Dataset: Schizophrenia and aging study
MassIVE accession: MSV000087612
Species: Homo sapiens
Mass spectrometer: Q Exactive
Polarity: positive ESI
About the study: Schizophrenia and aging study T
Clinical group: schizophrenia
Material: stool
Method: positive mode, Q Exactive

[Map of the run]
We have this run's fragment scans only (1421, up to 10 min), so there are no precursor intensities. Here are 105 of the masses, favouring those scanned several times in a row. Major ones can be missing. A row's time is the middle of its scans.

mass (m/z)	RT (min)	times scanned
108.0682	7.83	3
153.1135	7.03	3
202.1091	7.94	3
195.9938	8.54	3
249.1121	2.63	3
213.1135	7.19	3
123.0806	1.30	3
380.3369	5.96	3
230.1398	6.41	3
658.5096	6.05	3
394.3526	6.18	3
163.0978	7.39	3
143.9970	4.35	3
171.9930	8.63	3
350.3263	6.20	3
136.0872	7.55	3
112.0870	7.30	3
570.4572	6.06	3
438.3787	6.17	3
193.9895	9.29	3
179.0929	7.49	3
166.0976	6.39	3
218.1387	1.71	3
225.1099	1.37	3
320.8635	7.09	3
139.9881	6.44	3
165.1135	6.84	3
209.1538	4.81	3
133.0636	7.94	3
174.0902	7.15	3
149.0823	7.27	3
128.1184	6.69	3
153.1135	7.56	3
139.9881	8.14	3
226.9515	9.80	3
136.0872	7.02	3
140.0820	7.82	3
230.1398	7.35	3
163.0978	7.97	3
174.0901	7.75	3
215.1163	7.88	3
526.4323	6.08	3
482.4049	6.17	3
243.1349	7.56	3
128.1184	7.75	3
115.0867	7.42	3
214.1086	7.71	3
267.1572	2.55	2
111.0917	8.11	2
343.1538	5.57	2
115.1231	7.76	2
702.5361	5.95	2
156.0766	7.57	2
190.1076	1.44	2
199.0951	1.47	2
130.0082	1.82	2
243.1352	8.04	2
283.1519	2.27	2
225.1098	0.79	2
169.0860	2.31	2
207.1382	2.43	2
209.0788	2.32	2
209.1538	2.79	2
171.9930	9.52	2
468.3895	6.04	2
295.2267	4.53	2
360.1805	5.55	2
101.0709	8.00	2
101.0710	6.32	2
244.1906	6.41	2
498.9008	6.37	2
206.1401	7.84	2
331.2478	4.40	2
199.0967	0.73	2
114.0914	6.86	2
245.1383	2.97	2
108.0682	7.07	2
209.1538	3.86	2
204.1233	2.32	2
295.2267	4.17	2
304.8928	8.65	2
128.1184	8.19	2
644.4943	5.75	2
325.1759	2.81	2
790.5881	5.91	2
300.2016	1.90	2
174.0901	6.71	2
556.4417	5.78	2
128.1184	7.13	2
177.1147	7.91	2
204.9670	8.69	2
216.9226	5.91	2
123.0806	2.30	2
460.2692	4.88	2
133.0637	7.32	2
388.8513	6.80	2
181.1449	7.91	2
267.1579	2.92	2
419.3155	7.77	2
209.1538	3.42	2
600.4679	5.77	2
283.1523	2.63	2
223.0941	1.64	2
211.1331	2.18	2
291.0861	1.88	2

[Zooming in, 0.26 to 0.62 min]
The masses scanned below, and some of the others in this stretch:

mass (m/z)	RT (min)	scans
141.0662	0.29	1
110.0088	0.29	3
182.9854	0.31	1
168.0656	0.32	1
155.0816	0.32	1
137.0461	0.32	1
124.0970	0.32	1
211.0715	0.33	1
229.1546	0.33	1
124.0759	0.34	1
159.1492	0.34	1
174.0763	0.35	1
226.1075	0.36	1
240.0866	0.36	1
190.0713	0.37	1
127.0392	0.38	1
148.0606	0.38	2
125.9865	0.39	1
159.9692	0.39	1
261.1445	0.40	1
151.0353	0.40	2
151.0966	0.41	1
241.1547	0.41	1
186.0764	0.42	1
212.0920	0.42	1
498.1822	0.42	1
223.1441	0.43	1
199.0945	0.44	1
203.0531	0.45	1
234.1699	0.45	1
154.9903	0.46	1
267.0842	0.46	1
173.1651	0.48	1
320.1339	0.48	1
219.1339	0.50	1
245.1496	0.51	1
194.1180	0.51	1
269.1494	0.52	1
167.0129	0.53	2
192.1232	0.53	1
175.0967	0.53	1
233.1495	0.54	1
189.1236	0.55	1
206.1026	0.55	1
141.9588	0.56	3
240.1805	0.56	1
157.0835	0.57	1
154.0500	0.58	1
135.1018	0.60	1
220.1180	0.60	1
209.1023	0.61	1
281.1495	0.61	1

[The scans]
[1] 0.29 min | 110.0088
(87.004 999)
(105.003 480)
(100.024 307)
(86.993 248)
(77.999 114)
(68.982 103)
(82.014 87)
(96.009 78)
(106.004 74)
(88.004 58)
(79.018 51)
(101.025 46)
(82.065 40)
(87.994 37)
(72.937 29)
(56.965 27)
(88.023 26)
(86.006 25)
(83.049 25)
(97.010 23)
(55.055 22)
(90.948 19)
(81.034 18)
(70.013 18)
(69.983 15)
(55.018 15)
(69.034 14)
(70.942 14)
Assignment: Reads as magnesium adduct ion (MgC3H4NO2+).

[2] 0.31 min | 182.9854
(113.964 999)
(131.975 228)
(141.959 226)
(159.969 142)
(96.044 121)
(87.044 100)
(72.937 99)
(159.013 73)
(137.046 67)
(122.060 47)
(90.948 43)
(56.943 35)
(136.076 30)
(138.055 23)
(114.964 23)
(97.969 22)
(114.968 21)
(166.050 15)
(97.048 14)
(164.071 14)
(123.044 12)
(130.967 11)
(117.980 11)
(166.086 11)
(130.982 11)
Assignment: Reads as inorganic or metal-containing ion.

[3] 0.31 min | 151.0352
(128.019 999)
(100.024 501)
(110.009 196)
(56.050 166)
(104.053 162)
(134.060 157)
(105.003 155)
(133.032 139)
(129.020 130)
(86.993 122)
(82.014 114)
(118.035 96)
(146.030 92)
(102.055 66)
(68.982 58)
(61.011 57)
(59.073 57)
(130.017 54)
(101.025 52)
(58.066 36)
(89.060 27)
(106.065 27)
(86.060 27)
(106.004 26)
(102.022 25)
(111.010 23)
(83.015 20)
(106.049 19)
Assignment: Reads as magnesium adduct ion (MgC5H7N2O2+). This scan alone may not settle the call.

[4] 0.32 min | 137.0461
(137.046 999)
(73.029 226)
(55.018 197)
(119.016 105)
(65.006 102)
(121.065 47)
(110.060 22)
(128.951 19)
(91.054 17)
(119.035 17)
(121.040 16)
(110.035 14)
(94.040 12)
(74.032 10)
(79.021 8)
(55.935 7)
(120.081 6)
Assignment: C5H5N4O+; most likely C5H4N4O as [M+H]+. No structure assigned.

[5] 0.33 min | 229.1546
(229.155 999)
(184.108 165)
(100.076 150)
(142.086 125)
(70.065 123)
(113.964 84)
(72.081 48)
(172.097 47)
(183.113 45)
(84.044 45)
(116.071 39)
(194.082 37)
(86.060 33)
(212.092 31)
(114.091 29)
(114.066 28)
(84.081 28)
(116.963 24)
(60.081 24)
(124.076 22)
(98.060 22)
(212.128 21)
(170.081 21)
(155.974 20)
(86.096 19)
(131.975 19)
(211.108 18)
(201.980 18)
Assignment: Ion formula C11H21N2O3+; adduct and structure open.
Peaks: 60.081 C3H10N+ (C8H11NO3 lost); 70.065 C4H8N+ (C7H13NO3 lost); 72.081 C4H10N+ (C7H11NO3 lost); 84.044 C4H6NO+ (C7H15NO2 lost); 84.081 C5H10N+ (C6H11NO3 lost); 86.060 C4H8NO+ (C7H13NO2 lost); 86.096 C5H12N+ (C6H9NO3 lost); 98.060 C5H8NO+ (C6H13NO2 lost); 100.076 C5H10NO+ (C6H11NO2 lost); 114.091 C6H12NO+ (C5H9NO2 lost); 116.071 C5H10NO2+ (C6H11NO lost); 124.076 C7H10NO+ (C4H11NO2 lost); 142.086 C7H12NO2+ (C4H9NO lost); 170.081 C8H12NO3+ (C3H9N lost); 172.097 C8H14NO3+ (C3H7N lost); 183.113 C9H15N2O2+ (C2H6O lost); 212.128 C11H18NO3+ (NH3 lost); 229.155 precursor

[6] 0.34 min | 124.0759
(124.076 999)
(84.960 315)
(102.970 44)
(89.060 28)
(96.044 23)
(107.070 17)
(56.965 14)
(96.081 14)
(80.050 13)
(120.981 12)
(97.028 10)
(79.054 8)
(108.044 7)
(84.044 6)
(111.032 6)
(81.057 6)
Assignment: Ion formula C7H10NO+; adduct and structure open. This scan alone may not settle the call.

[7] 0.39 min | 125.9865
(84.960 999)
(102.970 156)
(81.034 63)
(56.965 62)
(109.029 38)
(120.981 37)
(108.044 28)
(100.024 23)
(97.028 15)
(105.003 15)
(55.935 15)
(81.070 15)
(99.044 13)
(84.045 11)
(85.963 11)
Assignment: Reads as calcium adduct ion (CaC3H4NO2+).

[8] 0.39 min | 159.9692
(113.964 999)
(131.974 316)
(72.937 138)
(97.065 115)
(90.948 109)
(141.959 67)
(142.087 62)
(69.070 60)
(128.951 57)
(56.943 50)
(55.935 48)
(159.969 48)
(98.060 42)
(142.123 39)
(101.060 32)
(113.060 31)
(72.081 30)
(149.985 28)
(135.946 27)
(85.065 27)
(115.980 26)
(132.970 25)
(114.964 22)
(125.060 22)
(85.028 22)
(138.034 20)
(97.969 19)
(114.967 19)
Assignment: Reads as inorganic or metal-containing ion.

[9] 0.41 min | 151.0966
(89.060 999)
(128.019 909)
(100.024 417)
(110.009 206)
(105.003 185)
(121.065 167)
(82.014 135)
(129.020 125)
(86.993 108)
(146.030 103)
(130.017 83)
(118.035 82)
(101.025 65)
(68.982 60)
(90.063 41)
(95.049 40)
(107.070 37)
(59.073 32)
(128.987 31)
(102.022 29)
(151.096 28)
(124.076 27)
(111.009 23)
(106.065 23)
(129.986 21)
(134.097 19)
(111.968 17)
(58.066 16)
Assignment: [M+H]+ of C6H14O4; a weak lead is Triethylene glycol, OCCOCCOCCO or something close to it. Some main peaks are unassigned, so the spectrum may be mixed.

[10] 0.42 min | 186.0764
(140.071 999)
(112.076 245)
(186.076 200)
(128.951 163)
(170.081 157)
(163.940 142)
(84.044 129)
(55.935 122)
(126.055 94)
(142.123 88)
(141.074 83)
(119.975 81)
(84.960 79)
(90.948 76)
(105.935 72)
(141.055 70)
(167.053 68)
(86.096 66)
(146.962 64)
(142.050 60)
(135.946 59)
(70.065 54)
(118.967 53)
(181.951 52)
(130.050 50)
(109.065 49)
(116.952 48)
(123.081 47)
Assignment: Best ion formula, uncertain: C8H12NO4+. This scan alone may not settle the call.
Peaks: 70.065 C4H8N+ (C4H4O4 lost); 84.044 C4H6NO+ (C4H6O3 lost); 86.096 C5H12N+ (C3O4 lost); 109.065 C7H9O+ (CH3NO3 lost); 112.076 C6H10NO+ (C2H2O3 lost); 126.055 C6H8NO2+ (C2H4O2 lost); 130.050 C5H8NO3+ (C3H4O lost); 140.071 C7H10NO2+ (CH2O2 lost); 141.055 C7H9O3+ (CH3NO lost); 142.050 C6H8NO3+ (C2H4O lost); 186.076 precursor

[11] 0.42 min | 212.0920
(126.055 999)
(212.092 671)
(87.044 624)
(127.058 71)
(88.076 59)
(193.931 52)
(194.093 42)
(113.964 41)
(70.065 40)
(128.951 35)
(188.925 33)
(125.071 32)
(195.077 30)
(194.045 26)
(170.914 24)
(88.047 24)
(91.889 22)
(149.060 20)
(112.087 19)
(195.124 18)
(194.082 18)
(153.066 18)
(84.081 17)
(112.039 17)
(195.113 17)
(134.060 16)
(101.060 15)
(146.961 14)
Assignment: C10H14NO4+; most likely C10H13NO4 as [M+H]+. No structure assigned. This scan alone may not settle the call.
Possible structures for C10H13NO4 [M+H]+ (probability): 0.17 4-(3-hydroxy-2-methyl-4-oxo-1-pyridinyl)butanoic acid, Cc1c(O)c(=O)ccn1CCCC(=O)O; 0.04 4-[5-hydroxy-2-(hydroxymethyl)pyridin-1-ium-1-yl]butanoate, O=C([O-])CCC[n+]1cc(O)ccc1CO; 0.79 something else
Peaks: 70.065 C4H8N+ (C6H6O4 lost); 87.044 C4H7O2+ (C6H7NO2 lost); 88.076 C4H10NO+ (C6H4O3 lost); 126.055 C6H8NO2+ (C4H6O2 lost); 212.092 precursor

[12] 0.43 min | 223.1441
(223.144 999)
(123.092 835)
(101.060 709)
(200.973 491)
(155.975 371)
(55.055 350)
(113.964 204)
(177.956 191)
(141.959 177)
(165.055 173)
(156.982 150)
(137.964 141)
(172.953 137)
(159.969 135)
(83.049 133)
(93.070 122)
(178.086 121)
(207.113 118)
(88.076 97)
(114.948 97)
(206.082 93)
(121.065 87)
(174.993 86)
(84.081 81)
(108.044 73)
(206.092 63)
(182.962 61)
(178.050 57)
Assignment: Best ion formula, uncertain: C12H19N2O2+.
Peaks: 55.055 C4H7+ (C8H12N2O2 lost); 83.049 C5H7O+ (C7H12N2O lost); 84.081 C5H10N+ (C7H9NO2 lost); 88.076 C4H10NO+ (C8H9NO lost); 93.070 C7H9+ (C5H10N2O2 lost); 101.060 C5H9O2+ (C7H10N2 lost); 108.044 C6H6NO+ (C6H13NO lost); 121.065 C8H9O+ (C4H10N2O lost); 123.092 C7H11N2+ (C5H8O2 lost); 178.086 C10H12NO2+ (C2H7N lost); 207.113 C11H15N2O2+ (CH4 lost); 223.144 precursor

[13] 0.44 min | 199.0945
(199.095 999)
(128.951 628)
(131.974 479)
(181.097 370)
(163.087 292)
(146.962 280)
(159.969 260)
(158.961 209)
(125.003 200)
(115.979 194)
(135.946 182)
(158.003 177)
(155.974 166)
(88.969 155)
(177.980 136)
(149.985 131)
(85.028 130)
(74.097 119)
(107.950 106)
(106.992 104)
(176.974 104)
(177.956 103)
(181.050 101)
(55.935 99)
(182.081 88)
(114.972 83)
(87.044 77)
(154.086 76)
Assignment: Best ion formula, uncertain: C8H16NaO4+. This spectrum alone may not be enough to confirm it. Some main peaks are unassigned, so the spectrum may be mixed.

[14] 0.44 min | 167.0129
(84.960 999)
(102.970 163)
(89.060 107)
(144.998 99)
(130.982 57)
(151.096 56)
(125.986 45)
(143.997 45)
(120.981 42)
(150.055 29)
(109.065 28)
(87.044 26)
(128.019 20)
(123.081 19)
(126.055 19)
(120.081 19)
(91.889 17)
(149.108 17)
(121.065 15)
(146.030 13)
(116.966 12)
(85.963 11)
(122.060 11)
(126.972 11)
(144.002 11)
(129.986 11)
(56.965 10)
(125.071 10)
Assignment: Reads as inorganic or metal-containing ion.

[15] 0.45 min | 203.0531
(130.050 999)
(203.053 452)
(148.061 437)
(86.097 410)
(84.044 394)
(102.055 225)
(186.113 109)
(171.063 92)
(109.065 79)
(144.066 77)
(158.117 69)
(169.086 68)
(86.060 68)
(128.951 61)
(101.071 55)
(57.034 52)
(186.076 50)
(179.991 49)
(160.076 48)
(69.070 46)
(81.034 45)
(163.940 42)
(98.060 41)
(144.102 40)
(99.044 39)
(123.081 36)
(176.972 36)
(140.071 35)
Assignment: Low-mass fragments fit 130.050 C5H8NO3+, 84.044 C4H6NO+, 57.034 C3H5O+. Commonly read as 84.044 (glutamate or glutamine fragment), though other structures fit. Formula: undetermined. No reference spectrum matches.

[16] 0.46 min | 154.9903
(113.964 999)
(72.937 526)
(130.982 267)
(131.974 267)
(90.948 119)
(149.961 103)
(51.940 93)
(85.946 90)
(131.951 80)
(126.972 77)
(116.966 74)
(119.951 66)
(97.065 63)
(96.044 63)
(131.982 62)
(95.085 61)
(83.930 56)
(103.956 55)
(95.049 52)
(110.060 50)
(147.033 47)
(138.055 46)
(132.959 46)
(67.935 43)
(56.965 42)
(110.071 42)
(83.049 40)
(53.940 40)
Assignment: Reads as inorganic or metal-containing ion.

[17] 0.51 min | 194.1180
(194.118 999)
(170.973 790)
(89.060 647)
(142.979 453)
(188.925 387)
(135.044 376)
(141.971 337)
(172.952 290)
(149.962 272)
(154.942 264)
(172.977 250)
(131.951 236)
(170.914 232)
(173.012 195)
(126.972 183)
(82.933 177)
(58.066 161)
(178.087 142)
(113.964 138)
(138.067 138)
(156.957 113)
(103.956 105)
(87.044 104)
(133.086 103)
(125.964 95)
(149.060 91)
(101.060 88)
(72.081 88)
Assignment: Best ion formula, uncertain: C11H16NO2+. This scan alone may not settle the call. Some main peaks are unassigned, so the spectrum may be mixed.

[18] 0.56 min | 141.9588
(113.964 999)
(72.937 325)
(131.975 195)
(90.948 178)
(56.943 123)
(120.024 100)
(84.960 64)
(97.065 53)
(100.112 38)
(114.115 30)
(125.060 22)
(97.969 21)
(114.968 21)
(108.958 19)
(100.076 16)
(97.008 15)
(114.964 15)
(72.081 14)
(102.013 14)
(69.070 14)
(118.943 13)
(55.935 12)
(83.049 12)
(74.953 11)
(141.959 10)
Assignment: Reads as inorganic or metal-containing ion.

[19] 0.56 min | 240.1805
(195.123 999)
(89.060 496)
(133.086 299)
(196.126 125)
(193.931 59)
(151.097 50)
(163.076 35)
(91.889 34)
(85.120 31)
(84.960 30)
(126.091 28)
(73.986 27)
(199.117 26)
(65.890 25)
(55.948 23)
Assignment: [M+NH4]+ of C10H22O5, probably 3,6,9,12-Tetraoxatetradecan-1-ol, CCOCCOCCOCCOCCO. Likely class: Organooxygen compounds.
Possible structures for C10H22O5 [M+NH4]+ (probability): 0.72 3,6,9,12-Tetraoxatetradecan-1-ol, CCOCCOCCOCCOCCO; 0.28 something else
Peaks: 89.060 C4H9O2+; 151.097 C6H15O4+ (C4H11NO lost); 195.123 C8H19O5+ (C2H7N lost)

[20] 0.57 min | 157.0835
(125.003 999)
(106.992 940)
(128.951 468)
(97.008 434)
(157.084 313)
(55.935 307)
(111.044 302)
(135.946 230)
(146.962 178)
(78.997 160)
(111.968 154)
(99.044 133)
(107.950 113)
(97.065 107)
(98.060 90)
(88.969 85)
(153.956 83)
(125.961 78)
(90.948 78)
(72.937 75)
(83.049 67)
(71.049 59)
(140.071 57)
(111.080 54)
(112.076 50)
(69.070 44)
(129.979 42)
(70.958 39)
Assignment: Ion formula C6H14NaO3+; adduct and structure open. This ion alone may not settle the call. Some main peaks are unassigned, so the spectrum may be mixed.

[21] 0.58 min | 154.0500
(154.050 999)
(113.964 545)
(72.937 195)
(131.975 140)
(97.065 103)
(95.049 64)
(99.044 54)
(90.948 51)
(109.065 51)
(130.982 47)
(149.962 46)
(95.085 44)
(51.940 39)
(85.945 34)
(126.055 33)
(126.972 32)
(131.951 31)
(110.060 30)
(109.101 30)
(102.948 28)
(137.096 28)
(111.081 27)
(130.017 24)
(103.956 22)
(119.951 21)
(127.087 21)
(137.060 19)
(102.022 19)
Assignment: Ion formula C7H8NO3+; adduct and structure open. This scan alone may not settle the call.

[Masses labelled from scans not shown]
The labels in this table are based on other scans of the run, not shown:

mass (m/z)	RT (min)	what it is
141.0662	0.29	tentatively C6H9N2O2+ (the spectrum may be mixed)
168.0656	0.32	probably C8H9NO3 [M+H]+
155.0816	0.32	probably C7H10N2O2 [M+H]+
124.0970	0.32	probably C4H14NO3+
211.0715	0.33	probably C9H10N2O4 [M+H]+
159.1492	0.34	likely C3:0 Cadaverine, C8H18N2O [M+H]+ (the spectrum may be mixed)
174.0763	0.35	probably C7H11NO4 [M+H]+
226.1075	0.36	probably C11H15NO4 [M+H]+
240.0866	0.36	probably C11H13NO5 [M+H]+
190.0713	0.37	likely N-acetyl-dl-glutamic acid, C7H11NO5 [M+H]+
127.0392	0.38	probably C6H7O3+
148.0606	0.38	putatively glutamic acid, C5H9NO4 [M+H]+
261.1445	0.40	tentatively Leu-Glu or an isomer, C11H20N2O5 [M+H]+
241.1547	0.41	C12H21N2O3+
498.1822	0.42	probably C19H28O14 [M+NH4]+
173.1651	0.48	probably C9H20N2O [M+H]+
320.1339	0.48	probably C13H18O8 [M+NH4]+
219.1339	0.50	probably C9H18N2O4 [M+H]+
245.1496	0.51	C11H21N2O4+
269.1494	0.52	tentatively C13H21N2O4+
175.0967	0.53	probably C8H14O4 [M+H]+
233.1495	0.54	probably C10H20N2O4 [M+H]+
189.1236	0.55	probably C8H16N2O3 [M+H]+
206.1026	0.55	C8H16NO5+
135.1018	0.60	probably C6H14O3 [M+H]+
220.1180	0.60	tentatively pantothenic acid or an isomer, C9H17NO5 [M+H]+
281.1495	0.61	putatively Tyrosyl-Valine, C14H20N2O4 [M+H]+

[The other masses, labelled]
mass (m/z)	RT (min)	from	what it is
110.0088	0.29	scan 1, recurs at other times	probably a magnesium adduct ion (perhaps background, or a peak's tail)
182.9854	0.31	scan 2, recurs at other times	probably an inorganic or metal-containing ion (perhaps background, or a peak's tail)
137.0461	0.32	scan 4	probably C5H4N4O [M+H]+
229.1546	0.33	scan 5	C11H21N2O3+
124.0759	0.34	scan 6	probably C7H10NO+
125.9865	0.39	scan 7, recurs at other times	probably a calcium adduct ion (perhaps background, or a peak's tail)
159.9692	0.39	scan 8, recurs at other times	probably an inorganic or metal-containing ion (perhaps background, or a peak's tail)
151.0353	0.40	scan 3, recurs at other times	probably a magnesium adduct ion (perhaps background, or a peak's tail)
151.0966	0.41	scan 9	tentatively Triethylene glycol or an isomer, C6H14O4 [M+H]+ (the spectrum may be mixed), usually a lab contaminant
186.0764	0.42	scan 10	tentatively C8H12NO4+
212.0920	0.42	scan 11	probably C10H13NO4 [M+H]+
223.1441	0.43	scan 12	tentatively C12H19N2O2+
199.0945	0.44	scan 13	tentatively C8H16NaO4+ (the spectrum may be mixed)
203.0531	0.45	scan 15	not assigned
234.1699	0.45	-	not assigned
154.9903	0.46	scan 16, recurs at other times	probably an inorganic or metal-containing ion (perhaps background, or a peak's tail)
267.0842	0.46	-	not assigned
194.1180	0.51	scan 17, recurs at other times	tentatively C11H16NO2+ (the spectrum may be mixed) (perhaps background, or a peak's tail)
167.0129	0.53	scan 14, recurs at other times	probably an inorganic or metal-containing ion (perhaps background, or a peak's tail)
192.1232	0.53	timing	probably [M+NH4]+ of the molecule that gives 175.0967 (C8H14O4)
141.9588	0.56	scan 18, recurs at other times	probably an inorganic or metal-containing ion (perhaps background, or a peak's tail)
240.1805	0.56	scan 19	likely 3,6,9,12-Tetraoxatetradecan-1-ol, C10H22O5 [M+NH4]+, usually a lab contaminant
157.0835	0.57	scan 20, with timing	probably [M+Na]+ of the molecule that gives 135.1018 (C6H14O3)
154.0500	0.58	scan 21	probably C7H8NO3+
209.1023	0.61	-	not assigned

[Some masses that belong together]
- At 0.53 min, 2 masses probably come from one molecule, C8H14O4: 175.0967 [M+H]+ and 192.1232 [M+NH4]+.
- At 0.60 min, 2 masses probably come from one molecule, C6H14O3: 135.1018 [M+H]+ and 157.0835 [M+Na]+.